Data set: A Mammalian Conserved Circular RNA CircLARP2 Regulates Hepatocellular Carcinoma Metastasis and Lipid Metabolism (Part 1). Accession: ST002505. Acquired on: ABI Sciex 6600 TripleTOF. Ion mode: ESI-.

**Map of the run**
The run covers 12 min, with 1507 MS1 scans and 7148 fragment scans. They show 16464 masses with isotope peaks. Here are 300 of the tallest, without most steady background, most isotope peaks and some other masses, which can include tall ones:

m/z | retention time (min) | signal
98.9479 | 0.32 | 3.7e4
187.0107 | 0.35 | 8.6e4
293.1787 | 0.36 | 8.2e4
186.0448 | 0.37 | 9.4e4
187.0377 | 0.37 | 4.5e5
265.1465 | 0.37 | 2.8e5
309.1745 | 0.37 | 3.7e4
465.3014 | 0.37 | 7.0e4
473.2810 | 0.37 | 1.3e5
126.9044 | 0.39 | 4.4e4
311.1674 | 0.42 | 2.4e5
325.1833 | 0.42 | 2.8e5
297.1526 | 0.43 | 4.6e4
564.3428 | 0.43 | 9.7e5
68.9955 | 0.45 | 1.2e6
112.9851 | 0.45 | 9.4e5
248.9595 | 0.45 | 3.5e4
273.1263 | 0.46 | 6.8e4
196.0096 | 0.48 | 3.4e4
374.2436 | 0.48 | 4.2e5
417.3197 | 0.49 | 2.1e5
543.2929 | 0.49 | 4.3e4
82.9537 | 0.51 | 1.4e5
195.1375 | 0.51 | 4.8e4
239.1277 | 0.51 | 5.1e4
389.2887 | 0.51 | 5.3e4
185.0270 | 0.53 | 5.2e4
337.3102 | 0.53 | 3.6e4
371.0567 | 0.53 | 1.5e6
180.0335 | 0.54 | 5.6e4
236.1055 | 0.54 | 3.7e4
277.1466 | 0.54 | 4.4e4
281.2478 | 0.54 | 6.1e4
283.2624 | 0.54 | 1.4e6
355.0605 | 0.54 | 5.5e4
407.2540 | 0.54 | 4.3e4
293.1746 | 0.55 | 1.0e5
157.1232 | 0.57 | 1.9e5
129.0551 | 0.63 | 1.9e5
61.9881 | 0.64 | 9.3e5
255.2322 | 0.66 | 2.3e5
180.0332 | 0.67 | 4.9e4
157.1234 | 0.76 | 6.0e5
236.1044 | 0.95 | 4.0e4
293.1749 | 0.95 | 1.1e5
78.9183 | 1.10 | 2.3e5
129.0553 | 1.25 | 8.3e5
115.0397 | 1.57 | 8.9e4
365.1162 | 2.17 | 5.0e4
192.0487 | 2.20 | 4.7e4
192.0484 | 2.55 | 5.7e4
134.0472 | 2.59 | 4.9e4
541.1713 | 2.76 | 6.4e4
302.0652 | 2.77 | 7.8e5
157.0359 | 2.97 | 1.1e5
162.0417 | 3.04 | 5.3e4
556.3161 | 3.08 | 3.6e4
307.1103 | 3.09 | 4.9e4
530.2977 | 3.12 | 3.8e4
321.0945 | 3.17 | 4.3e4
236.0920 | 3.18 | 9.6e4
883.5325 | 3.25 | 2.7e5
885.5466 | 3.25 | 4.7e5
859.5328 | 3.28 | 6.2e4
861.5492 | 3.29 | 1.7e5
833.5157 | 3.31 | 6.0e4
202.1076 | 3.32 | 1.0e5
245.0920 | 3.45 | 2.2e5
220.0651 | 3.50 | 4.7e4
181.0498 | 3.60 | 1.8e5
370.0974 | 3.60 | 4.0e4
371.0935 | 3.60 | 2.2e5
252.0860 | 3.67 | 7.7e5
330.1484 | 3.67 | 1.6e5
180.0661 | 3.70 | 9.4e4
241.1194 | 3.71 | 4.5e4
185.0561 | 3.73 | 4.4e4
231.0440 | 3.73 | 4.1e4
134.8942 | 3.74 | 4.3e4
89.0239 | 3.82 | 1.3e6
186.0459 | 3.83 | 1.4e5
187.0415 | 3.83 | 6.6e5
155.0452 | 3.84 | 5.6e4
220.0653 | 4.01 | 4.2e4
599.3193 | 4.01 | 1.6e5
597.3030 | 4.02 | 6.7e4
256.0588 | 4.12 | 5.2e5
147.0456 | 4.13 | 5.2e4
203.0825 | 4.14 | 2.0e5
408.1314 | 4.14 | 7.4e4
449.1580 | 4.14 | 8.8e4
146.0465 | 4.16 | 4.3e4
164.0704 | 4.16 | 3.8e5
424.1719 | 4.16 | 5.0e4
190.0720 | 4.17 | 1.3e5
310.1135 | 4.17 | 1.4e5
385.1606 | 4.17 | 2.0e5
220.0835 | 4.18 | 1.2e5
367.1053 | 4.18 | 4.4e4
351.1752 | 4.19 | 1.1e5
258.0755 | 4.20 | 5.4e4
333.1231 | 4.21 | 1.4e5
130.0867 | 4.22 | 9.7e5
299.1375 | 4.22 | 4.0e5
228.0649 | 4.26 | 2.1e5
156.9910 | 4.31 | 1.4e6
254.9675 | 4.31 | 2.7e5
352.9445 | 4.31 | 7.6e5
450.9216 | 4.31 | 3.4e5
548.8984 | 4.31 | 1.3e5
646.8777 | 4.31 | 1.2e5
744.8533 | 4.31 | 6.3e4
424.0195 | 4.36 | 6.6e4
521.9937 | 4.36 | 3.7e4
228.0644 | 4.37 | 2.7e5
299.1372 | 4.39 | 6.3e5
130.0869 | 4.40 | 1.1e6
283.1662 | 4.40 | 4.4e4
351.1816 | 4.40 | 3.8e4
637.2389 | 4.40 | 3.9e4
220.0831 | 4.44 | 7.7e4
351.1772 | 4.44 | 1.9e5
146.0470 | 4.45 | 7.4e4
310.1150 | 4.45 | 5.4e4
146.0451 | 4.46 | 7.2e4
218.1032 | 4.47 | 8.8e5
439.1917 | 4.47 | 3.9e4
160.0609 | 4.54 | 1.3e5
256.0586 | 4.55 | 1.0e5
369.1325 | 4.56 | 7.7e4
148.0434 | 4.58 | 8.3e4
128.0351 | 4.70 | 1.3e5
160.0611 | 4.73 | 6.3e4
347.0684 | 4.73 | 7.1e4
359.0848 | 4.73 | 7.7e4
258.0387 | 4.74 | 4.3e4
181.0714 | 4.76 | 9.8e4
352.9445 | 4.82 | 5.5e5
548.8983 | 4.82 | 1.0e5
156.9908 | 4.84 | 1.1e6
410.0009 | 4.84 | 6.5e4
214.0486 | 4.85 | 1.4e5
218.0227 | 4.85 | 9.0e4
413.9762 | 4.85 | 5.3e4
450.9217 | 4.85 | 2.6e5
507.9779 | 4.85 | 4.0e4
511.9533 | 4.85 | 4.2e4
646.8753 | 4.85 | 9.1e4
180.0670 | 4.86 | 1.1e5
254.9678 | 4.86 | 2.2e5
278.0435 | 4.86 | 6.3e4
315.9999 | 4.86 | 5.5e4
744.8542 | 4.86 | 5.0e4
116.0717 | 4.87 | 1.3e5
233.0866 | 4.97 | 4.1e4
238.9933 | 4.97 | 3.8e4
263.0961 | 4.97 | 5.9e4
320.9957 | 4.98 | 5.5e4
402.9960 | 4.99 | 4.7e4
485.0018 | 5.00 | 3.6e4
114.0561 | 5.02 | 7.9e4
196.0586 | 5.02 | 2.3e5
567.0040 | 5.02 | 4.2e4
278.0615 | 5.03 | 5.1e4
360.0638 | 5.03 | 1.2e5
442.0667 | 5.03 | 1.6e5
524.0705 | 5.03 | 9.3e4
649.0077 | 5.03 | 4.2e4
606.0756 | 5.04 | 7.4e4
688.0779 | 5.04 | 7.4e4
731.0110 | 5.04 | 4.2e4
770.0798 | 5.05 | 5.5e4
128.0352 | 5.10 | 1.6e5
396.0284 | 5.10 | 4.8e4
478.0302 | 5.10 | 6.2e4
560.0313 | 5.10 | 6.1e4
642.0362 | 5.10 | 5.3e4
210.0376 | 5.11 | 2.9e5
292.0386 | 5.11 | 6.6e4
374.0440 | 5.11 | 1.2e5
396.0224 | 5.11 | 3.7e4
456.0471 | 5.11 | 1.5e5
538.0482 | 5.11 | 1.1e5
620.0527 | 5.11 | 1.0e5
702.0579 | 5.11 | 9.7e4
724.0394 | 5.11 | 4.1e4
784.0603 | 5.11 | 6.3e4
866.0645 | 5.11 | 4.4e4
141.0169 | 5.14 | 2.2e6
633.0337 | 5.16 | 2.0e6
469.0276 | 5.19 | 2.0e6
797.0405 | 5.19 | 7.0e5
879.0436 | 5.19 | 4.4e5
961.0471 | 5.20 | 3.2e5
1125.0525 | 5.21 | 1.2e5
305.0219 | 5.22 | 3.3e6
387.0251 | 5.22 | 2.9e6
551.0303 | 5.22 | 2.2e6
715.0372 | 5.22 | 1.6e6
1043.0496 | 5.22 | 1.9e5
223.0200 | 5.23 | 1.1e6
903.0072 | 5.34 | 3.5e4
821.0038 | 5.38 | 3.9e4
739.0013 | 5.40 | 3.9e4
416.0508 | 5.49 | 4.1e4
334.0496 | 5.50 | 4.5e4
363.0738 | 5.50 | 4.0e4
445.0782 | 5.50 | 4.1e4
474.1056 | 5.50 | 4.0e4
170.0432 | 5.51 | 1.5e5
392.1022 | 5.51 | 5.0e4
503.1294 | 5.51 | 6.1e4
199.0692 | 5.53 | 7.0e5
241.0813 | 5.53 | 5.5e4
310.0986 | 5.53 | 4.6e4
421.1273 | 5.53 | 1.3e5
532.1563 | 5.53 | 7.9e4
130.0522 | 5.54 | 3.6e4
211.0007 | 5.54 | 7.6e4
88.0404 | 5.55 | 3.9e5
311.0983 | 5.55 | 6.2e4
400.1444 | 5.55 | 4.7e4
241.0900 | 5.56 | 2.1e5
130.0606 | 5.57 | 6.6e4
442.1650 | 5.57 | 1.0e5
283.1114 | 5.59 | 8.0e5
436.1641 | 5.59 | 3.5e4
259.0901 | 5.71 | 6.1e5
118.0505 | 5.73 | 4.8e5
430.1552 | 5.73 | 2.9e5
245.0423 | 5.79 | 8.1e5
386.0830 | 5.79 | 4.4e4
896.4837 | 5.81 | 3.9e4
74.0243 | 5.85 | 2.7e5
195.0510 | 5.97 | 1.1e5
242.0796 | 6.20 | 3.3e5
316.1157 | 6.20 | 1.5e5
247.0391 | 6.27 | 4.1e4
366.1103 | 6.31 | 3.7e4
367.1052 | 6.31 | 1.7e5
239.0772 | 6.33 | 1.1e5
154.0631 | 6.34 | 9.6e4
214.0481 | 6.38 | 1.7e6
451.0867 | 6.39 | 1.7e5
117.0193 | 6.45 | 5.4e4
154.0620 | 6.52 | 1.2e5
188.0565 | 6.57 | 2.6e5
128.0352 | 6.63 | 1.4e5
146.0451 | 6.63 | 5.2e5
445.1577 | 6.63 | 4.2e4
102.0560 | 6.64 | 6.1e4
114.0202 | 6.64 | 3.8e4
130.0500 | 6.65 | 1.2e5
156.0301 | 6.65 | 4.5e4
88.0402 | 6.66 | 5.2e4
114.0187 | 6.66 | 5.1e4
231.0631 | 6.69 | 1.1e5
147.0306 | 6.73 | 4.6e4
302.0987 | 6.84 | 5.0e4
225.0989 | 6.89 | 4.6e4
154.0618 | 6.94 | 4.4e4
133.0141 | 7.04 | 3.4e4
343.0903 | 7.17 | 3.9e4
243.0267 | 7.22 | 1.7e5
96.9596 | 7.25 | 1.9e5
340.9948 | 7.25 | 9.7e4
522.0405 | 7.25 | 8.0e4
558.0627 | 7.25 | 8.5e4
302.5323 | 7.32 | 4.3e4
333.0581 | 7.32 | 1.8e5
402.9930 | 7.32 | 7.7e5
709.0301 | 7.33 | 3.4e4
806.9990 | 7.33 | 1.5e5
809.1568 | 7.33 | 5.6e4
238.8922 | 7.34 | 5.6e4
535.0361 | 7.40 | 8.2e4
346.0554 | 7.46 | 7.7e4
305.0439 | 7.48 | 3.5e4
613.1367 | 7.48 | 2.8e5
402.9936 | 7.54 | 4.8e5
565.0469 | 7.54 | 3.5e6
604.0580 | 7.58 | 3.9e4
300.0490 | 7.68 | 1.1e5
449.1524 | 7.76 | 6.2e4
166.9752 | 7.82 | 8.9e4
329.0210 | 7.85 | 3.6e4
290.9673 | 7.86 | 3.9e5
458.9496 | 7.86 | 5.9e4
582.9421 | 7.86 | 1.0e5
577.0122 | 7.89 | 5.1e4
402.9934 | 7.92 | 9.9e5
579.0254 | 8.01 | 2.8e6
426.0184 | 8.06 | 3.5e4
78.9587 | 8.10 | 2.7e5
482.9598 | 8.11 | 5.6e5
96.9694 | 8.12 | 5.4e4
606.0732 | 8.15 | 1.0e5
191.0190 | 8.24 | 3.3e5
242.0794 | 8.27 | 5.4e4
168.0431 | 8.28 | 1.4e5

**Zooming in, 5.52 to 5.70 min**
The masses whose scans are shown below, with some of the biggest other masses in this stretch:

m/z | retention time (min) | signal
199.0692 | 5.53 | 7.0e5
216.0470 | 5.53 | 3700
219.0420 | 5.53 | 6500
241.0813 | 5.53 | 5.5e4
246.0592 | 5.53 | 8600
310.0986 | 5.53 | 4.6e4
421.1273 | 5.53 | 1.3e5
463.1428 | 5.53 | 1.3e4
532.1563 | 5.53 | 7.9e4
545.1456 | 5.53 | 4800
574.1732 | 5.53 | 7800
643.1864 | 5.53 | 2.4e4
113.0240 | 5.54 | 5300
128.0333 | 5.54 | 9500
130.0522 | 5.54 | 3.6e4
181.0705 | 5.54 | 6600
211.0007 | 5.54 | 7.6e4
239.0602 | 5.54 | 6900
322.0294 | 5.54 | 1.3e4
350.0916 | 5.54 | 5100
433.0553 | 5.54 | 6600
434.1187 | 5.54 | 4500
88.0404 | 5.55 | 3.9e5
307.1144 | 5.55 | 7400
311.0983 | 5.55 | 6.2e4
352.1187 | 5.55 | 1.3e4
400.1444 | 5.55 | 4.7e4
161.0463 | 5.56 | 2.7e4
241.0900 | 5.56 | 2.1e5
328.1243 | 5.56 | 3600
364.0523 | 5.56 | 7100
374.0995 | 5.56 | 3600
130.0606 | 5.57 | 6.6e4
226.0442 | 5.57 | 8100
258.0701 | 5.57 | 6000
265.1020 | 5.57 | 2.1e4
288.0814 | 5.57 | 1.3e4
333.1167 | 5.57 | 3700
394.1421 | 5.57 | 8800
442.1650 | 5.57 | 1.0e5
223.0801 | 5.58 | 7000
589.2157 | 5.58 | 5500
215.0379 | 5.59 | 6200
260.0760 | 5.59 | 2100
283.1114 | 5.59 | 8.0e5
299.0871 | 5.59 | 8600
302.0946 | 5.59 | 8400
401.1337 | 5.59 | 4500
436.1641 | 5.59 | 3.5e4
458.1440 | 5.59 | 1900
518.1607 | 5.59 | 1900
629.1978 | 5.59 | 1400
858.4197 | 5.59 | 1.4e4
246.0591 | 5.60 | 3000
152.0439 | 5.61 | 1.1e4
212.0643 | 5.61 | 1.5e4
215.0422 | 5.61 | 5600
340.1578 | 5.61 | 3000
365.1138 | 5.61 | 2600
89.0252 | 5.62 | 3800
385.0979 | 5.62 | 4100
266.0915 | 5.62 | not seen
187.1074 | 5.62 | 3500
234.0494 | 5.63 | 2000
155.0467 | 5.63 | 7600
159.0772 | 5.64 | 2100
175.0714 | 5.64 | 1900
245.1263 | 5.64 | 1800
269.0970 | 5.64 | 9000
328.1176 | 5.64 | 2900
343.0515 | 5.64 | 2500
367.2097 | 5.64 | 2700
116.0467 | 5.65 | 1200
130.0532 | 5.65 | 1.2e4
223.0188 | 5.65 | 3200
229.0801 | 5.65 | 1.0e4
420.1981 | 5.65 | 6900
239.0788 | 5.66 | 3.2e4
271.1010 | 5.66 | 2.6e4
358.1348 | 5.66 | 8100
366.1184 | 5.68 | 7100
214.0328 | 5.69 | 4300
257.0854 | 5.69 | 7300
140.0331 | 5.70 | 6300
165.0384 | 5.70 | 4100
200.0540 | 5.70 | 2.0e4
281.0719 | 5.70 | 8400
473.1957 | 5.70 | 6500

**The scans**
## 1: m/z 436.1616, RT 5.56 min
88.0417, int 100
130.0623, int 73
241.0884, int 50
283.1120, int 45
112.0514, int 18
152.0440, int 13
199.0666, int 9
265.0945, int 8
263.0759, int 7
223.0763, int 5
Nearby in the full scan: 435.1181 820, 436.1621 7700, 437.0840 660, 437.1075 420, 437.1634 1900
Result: By mass alone: 88.0417 C3H6NO2-. No confident formula. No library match.

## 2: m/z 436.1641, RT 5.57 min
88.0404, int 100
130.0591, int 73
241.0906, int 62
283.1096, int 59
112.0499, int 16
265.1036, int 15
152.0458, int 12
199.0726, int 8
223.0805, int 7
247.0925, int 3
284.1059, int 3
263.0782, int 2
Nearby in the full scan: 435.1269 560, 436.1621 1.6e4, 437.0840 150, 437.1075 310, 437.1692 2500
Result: By mass alone: 112.0499 C4H6N3O-, 88.0404 C3H6NO2-. No confident formula. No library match.

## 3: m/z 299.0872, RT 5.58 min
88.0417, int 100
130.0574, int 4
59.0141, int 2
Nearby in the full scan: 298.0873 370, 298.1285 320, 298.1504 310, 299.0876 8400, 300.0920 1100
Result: By mass alone: 88.0417 C3H6NO2-. Candidate ion formulas, none certain: C16H15N2O2S-, score 0.21. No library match.

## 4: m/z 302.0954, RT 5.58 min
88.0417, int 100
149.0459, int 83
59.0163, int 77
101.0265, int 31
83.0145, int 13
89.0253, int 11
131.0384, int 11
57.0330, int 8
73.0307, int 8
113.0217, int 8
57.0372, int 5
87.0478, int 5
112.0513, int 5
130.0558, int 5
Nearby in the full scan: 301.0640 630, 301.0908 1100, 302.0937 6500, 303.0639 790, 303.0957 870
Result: By mass alone: 88.0417 C3H6NO2-, 83.0145 C4H3O2-, 73.0307 C3H5O2-, 57.0330 C3H5O-. No confident formula. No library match.

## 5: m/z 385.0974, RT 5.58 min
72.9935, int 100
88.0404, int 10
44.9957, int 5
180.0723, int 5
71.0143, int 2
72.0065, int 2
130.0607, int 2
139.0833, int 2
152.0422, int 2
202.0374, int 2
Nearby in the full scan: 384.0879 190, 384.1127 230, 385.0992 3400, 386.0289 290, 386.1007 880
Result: By mass alone: 88.0404 C3H6NO2-, 72.9935 C2HO3-. Candidate ion formulas, none certain: C18H17N4O4S-, score 0.39. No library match.

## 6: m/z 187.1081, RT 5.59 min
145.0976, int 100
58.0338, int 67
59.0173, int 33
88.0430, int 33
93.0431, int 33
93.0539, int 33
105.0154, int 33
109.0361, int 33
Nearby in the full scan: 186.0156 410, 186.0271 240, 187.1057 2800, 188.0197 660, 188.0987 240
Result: [M-H]- of C8H16N2O3; best candidate, uncertain: N-alpha-acetyllysine, CC(=O)NC(CCCCN)C(=O)O. Some main peaks are unassigned, so the spectrum may be mixed.

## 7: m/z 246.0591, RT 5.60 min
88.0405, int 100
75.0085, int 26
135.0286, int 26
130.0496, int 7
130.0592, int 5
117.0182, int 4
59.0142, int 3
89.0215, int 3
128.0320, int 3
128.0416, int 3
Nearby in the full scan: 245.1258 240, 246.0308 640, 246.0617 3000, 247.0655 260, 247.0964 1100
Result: By mass alone: 88.0405 C3H6NO2-, 75.0085 C2H3O3-. No confident formula. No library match.

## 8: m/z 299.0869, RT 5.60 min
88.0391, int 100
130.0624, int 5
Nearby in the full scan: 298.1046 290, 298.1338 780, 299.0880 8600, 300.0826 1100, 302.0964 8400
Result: By mass alone: 88.0391 C3H6NO2-. Candidate ion formulas, none certain: C12H15N2O7-, score 0.22. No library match.

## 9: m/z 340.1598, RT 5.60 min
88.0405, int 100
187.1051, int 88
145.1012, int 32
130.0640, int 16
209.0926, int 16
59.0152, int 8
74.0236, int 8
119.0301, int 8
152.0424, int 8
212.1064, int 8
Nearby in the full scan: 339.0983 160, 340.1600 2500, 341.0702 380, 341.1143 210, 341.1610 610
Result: By mass alone: 88.0405 C3H6NO2-, 74.0236 C2H4NO2-, 59.0152 C2H3O2-. No confident formula. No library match.

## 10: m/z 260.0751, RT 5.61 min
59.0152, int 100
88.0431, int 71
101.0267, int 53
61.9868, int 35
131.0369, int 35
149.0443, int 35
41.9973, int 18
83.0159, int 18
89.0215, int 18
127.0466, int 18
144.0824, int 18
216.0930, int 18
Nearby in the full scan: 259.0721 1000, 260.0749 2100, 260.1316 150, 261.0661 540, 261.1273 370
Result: Ion formula probably C8H13F3NO5-. Another ion of the same compound would help confirm this.
Annotated peaks:
- 149.0443 C5H9O5-
- 144.0824 C7H11FNO-
- 89.0215 C4H3F2-
- 83.0159 CH4FO3-
- 59.0152 C2H3O2-
- 41.9973 CNO-

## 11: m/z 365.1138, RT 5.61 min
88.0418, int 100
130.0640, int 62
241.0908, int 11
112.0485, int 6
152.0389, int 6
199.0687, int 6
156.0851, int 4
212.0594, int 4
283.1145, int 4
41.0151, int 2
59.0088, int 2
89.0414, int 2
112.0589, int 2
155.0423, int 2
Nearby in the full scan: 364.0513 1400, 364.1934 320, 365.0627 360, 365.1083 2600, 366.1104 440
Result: By mass alone: 88.0418 C3H6NO2-. Candidate ion formulas, none certain: C12H21N4O7S-, score 0.08. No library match.

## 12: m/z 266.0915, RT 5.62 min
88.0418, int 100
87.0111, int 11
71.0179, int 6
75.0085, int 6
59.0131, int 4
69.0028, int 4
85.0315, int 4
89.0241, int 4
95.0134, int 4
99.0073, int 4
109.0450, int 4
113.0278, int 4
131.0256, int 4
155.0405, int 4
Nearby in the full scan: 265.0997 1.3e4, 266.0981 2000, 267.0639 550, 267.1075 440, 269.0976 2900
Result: By mass alone: 88.0418 C3H6NO2-, 75.0085 C2H3O3-. No confident formula. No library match.

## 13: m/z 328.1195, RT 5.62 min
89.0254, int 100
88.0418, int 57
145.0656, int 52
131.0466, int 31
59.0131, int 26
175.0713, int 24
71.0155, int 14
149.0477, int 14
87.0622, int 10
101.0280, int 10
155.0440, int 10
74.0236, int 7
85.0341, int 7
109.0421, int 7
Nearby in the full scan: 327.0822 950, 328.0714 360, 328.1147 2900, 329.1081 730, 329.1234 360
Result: By mass alone: 88.0418 C3H6NO2-, 74.0236 C2H4NO2-, 71.0155 C3H3O2-, 59.0131 C2H3O2-. No confident formula. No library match.

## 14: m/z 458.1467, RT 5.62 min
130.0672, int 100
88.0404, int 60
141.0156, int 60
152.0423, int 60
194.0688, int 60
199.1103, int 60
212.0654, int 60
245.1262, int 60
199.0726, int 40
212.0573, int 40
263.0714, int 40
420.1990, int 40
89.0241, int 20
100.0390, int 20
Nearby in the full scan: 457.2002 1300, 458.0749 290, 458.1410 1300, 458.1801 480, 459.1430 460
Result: By mass alone: 89.0241 C3H5O3-, 88.0404 C3H6NO2-. Possible markers: 89.0241 (lactate). No confident formula. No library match.

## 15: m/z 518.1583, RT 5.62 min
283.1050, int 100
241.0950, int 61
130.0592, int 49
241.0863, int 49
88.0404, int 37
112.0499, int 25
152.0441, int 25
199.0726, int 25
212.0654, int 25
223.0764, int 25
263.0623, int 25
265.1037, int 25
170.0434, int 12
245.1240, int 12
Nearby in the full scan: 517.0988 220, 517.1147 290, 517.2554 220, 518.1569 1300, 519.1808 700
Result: By mass alone: 112.0499 C4H6N3O-, 88.0404 C3H6NO2-. No confident formula. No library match.

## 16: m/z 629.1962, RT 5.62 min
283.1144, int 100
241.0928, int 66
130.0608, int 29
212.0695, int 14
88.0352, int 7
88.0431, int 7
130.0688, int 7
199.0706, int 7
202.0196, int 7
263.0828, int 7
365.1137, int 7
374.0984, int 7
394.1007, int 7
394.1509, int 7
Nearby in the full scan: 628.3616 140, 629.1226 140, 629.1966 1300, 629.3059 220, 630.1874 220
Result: Level 4: C32H33F3N2O6S | [M-H]-.

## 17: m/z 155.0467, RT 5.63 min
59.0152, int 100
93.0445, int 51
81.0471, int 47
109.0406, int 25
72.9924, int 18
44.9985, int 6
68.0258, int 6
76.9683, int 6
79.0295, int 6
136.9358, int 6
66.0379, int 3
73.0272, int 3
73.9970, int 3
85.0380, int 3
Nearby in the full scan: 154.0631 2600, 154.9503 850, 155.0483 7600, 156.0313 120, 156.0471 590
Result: The ion is C6H7N2O3-. Likely class: Azoles.
Annotated peaks:
- 109.0406 C5H5N2O-
- 93.0445 C5H5N2-
- 81.0471 C4H5N2-
- 79.0295 C4H3N2-
- 72.9924 C2HO3-
- 59.0152 C2H3O2-
- 44.9985 CHO2-

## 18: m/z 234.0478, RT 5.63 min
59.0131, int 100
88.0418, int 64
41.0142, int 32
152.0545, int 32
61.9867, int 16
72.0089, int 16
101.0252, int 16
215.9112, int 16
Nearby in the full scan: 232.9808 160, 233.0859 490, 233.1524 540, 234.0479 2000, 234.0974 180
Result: By mass alone: 88.0418 C3H6NO2-, 72.0089 C2H2NO2-, 59.0131 C2H3O2-. No confident formula. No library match.

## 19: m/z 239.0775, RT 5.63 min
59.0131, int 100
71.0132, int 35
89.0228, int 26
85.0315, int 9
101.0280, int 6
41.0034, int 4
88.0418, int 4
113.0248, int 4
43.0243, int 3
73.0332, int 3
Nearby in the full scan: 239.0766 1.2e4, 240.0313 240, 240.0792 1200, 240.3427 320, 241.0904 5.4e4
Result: The ion is C8H15O8-.
Annotated peaks:
- 89.0228 C3H5O3-
- 71.0132 C3H3O2-
- 59.0131 C2H3O2-
- 41.0034 C2HO-
Possible structures for C8H16O8 [M-H]- (probability):
- 2-(2,2-dihydroxyethoxy)-6-(hydroxymethyl)oxane-3,4,5-triol, OCC1OC(OCC(O)O)C(O)C(O)C1O 0.11
- glycero-galacto-Octulose, OCC(O)C1OC(O)(CO)C(O)C(O)C1O 0.06
- 2-(1,2-dihydroxyethoxy)-6-(hydroxymethyl)oxane-3,4,5-triol, OCC(O)OC1OC(CO)C(O)C(O)C1O 0.05
- 6-(1,2,3-trihydroxypropyl)oxane-2,3,4,5-tetrol, OCC(O)C(O)C1OC(O)C(O)C(O)C1O 0.04
- none of these 0.74

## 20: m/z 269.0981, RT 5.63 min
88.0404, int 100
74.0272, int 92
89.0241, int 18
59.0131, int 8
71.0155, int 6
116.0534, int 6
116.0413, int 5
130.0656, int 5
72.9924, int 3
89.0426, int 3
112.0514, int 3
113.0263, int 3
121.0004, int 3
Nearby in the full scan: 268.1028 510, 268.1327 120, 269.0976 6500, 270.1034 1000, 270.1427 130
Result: By mass alone: 89.0241 C3H5O3-, 88.0404 C3H6NO2-, 71.0155 C3H3O2-, 59.0131 C2H3O2-. Possible markers: 89.0241 (lactate). No confident formula. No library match.

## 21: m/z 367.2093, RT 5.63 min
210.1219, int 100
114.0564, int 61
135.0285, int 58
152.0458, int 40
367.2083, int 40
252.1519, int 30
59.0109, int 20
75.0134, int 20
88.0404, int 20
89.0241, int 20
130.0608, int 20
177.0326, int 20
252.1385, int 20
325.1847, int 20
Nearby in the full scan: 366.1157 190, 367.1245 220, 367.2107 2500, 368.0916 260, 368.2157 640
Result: Ion formula probably C16H27N6O4-.
Annotated peaks:
- 367.2083 precursor
- 325.1847 C15H25N4O4-
- 210.1219 C5H16N5O4-
- 152.0458 C6H6N3O2-
- 114.0564 C5H8NO2-
- 89.0241 C3H5O3-
- 88.0404 C3H6NO2-
Possible structures for C16H28N6O4 [M-H]- (probability):
- H-arg-pro-pro-oh sulfate salt, NC(N)=NCCCC(N)C(=O)N1CCCC1C(=O)N1CCCC1C(=O)O 0.44
- Pro-Arg-Pro, N=C(N)NCCCC(NC(=O)C1CCCN1)C(=O)N1CCCC1C(=O)O 0.06
- none of these 0.50

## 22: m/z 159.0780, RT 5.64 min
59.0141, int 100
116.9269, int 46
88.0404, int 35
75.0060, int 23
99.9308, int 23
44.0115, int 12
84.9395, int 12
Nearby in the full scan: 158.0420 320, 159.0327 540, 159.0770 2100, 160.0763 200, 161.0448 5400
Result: [M-H]- of C6H12N2O3; probably alanyl-L-alanine, CC(N)C(=O)NC(C)C(=O)O or a near isomer. Likely class: Carboxylic acids and derivatives.
Annotated peaks:
- 88.0404 C3H6NO2-
- 59.0141 C2H3O2-

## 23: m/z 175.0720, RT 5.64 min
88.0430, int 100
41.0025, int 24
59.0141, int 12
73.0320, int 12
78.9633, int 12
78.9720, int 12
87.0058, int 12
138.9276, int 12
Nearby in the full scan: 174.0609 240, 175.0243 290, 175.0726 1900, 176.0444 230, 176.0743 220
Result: By mass alone: 59.0141 C2H3O2-, 41.0025 C2HO-. No confident formula. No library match.

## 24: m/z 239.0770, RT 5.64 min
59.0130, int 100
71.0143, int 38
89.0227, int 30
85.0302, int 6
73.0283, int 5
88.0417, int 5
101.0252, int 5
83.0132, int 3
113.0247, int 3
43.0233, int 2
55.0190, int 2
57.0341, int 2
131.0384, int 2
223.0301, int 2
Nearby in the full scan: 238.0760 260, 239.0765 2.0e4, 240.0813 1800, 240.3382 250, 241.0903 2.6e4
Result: The ion is C8H15O8-.
Annotated peaks:
- 101.0252 C4H5O3-
- 89.0227 C3H5O3-
- 85.0302 C4H5O2-
- 73.0283 C3H5O2-
- 71.0143 C3H3O2-
- 59.0130 C2H3O2-
Possible structures for C8H16O8 [M-H]- (probability):
- 2-(2,2-dihydroxyethoxy)-6-(hydroxymethyl)oxane-3,4,5-triol, OCC1OC(OCC(O)O)C(O)C(O)C1O 0.11
- glycero-galacto-Octulose, OCC(O)C1OC(O)(CO)C(O)C(O)C1O 0.06
- 2-(1,2-dihydroxyethoxy)-6-(hydroxymethyl)oxane-3,4,5-triol, OCC(O)OC1OC(CO)C(O)C(O)C1O 0.05
- 6-(1,2,3-trihydroxypropyl)oxane-2,3,4,5-tetrol, OCC(O)C(O)C1OC(O)C(O)C(O)C1O 0.04
- none of these 0.74

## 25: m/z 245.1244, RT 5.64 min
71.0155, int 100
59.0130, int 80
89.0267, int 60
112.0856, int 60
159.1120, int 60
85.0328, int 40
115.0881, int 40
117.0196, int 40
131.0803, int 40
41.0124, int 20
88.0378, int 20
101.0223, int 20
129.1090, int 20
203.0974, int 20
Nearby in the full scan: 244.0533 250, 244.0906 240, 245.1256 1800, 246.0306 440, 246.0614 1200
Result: Likely formula C9H18N4O4 ([M-H]-, ion C9H17N4O4-). Likely class: Carboxylic acids and derivatives. A better scan would help confirm this.
Annotated peaks:
- 115.0881 C5H11N2O-
- 71.0155 C3H3O2-
- 59.0130 C2H3O2-

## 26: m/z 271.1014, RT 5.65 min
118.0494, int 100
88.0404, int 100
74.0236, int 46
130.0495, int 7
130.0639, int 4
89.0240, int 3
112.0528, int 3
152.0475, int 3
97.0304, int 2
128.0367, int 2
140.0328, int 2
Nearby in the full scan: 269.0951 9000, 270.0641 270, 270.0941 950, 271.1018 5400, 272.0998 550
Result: By mass alone: 118.0494 C4H8NO3-, 88.0404 C3H6NO2-, 74.0236 C2H4NO2-. Possible markers: 74.0236 (glycinate). No confident formula. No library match.

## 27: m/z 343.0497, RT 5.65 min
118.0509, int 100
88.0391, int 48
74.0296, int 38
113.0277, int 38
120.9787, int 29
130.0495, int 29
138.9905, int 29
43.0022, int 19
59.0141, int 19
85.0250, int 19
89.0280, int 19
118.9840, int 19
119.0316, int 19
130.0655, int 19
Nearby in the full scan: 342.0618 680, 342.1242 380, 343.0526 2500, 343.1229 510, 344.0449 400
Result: By mass alone: 88.0391 C3H6NO2-, 59.0141 C2H3O2-. No confident formula. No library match.

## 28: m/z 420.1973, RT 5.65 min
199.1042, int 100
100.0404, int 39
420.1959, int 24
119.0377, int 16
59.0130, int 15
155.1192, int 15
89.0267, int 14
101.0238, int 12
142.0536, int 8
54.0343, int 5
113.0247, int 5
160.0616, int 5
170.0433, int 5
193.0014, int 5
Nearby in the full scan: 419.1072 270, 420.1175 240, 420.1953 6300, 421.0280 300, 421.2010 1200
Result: Ion formula probably C17H30N3O9-.
Annotated peaks:
- 420.1959 precursor
- 160.0616 C6H10NO4-
- 155.1192 C8H15N2O-
- 113.0247 C5H5O3-
- 101.0238 C4H5O3-
- 100.0404 C4H6NO2-
- 59.0130 C2H3O2-
- 54.0343 C3H4N-
Possible structures for C17H31N3O9 [M-H]- (probability):
- CC(=O)NC1C(OC(C)C(NC(=O)C(N)C(C)C)C(=O)O)OC(CO)C(O)C1O (in silico) 0.06
- CC(=O)NC1C(OC(C)C(N)C(=O)NC(C(=O)O)C(C)C)OC(CO)C(O)C1O (in silico) 0.04
- none of these 0.90

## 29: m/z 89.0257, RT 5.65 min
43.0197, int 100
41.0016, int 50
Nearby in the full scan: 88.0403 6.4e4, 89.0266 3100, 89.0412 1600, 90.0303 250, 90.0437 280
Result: The ion is C3H5O3-. The spectrum may be mixed.
Annotated peaks:
- 43.0197 C2H3O-
- 41.0016 C2HO-

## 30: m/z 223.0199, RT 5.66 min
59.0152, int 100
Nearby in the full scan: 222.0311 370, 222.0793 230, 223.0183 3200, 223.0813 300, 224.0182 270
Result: Reads as salt cluster ion (C6H9O6Na2-).

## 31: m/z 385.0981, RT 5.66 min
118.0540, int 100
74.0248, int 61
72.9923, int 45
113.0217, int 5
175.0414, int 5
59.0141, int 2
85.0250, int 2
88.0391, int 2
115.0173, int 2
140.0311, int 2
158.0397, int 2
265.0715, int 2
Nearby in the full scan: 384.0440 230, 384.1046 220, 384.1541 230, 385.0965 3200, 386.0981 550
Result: By mass alone: 74.0248 C2H4NO2-, 72.9923 C2HO3-. Possible markers: 74.0248 (glycinate). Candidate ion formulas, none certain: C18H17N4O4S-, score 0.42; C14H17N4O9-, score 0.11. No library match.

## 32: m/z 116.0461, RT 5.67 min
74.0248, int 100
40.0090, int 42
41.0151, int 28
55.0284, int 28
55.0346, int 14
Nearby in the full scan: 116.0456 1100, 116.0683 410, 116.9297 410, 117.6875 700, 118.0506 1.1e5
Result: The ion is C3H6N3O2-. Likely class: Carboxylic acids and derivatives.
Annotated peaks:
- 74.0248 C2H4NO2-
- 55.0284 C2H3N2-

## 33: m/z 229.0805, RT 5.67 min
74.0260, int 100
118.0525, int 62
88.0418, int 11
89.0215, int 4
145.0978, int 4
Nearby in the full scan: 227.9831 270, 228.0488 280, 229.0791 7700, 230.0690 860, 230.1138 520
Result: By mass alone: 88.0418 C3H6NO2-, 74.0260 C2H4NO2-. Possible markers: 74.0260 (glycinate). Candidate ion formulas, none certain: C9H13N2O5-, score 0.25. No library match.

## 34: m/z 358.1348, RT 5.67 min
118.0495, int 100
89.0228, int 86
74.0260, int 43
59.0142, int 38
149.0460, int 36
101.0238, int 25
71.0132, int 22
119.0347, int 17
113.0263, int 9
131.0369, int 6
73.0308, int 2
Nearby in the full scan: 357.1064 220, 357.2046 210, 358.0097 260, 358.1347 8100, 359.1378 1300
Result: The ion is C12H24NO11-.
Annotated peaks:
- 149.0460 C5H9O5-
- 119.0347 C4H7O4-
- 118.0495 C4H8NO3-
- 101.0238 C4H5O3-
- 89.0228 C3H5O3-
- 74.0260 C2H4NO2-
- 71.0132 C3H3O2-
- 59.0142 C2H3O2-

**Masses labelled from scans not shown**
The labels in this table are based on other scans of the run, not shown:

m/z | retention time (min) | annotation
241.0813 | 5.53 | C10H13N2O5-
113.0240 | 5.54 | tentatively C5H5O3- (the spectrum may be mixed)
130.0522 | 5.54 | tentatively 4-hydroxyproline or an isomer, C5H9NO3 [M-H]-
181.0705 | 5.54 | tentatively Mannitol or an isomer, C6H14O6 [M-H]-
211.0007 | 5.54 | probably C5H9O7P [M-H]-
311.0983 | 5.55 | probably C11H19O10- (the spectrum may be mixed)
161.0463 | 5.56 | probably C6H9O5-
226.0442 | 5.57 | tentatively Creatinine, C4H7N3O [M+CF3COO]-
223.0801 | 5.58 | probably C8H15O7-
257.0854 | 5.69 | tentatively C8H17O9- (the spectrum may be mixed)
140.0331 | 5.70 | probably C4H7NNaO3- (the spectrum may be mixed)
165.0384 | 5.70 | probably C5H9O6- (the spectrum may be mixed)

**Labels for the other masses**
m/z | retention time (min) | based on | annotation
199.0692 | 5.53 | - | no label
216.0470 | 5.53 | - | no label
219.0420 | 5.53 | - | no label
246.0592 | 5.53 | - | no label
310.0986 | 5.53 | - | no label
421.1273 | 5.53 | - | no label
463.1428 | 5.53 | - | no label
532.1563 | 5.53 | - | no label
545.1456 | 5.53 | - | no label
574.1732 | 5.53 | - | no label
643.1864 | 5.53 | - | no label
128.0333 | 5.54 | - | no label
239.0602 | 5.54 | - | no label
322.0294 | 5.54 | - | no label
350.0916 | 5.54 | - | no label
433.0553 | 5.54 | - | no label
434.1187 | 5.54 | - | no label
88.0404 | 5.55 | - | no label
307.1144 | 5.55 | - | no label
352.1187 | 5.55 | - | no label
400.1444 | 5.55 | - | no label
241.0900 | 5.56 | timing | probably [M+CH3COO]- of the molecule that gives 181.0705 (tentatively Mannitol or an isomer)
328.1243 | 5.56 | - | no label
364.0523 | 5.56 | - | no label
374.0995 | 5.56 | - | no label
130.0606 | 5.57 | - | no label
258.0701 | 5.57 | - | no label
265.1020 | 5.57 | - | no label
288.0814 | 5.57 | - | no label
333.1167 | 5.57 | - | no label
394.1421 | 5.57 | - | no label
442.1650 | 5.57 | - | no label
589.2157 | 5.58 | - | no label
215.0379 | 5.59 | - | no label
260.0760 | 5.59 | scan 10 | tentatively C8H13F3NO5-
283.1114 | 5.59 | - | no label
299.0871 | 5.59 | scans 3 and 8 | no label
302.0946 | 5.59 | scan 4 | no label
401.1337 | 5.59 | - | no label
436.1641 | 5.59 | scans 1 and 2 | no label
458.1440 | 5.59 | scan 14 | no label
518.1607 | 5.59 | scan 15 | no label
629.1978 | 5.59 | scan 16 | probably C32H33F3N2O6S [M-H]-
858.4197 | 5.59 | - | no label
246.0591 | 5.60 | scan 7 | no label
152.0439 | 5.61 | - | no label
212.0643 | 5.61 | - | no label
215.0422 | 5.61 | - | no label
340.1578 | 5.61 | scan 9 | no label
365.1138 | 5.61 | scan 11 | no label
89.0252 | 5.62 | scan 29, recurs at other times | C3H5O3- (the spectrum may be mixed) (perhaps background, or a peak's tail)
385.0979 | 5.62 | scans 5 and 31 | no label
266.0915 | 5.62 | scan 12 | no label
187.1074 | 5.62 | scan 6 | tentatively N-alpha-acetyllysine, C8H16N2O3 [M-H]- (the spectrum may be mixed)
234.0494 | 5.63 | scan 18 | no label
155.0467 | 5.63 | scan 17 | C6H7N2O3-
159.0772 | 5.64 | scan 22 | likely alanyl-L-alanine or an isomer, C6H12N2O3 [M-H]-
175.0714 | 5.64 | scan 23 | no label
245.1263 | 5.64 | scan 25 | probably C9H18N4O4 [M-H]-
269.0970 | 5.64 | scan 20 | no label
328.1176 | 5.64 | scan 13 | no label
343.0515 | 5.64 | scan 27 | no label
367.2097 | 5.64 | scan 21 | tentatively C16H27N6O4-
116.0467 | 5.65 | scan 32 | C3H6N3O2-
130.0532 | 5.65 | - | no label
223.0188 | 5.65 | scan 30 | probably a salt cluster ion
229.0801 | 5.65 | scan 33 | no label
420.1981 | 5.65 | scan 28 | tentatively C17H30N3O9-
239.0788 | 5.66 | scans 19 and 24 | C8H15O8-
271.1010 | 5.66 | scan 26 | no label
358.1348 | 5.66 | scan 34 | C12H24NO11-
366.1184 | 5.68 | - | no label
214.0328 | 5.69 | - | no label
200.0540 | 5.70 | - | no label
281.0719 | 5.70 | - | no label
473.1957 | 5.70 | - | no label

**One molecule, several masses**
- At 5.54 min, 2 masses probably come from one molecule, tentatively Mannitol or an isomer (C6H14O6): 181.0705 [M-H]- and 241.0900 [M+CH3COO]-.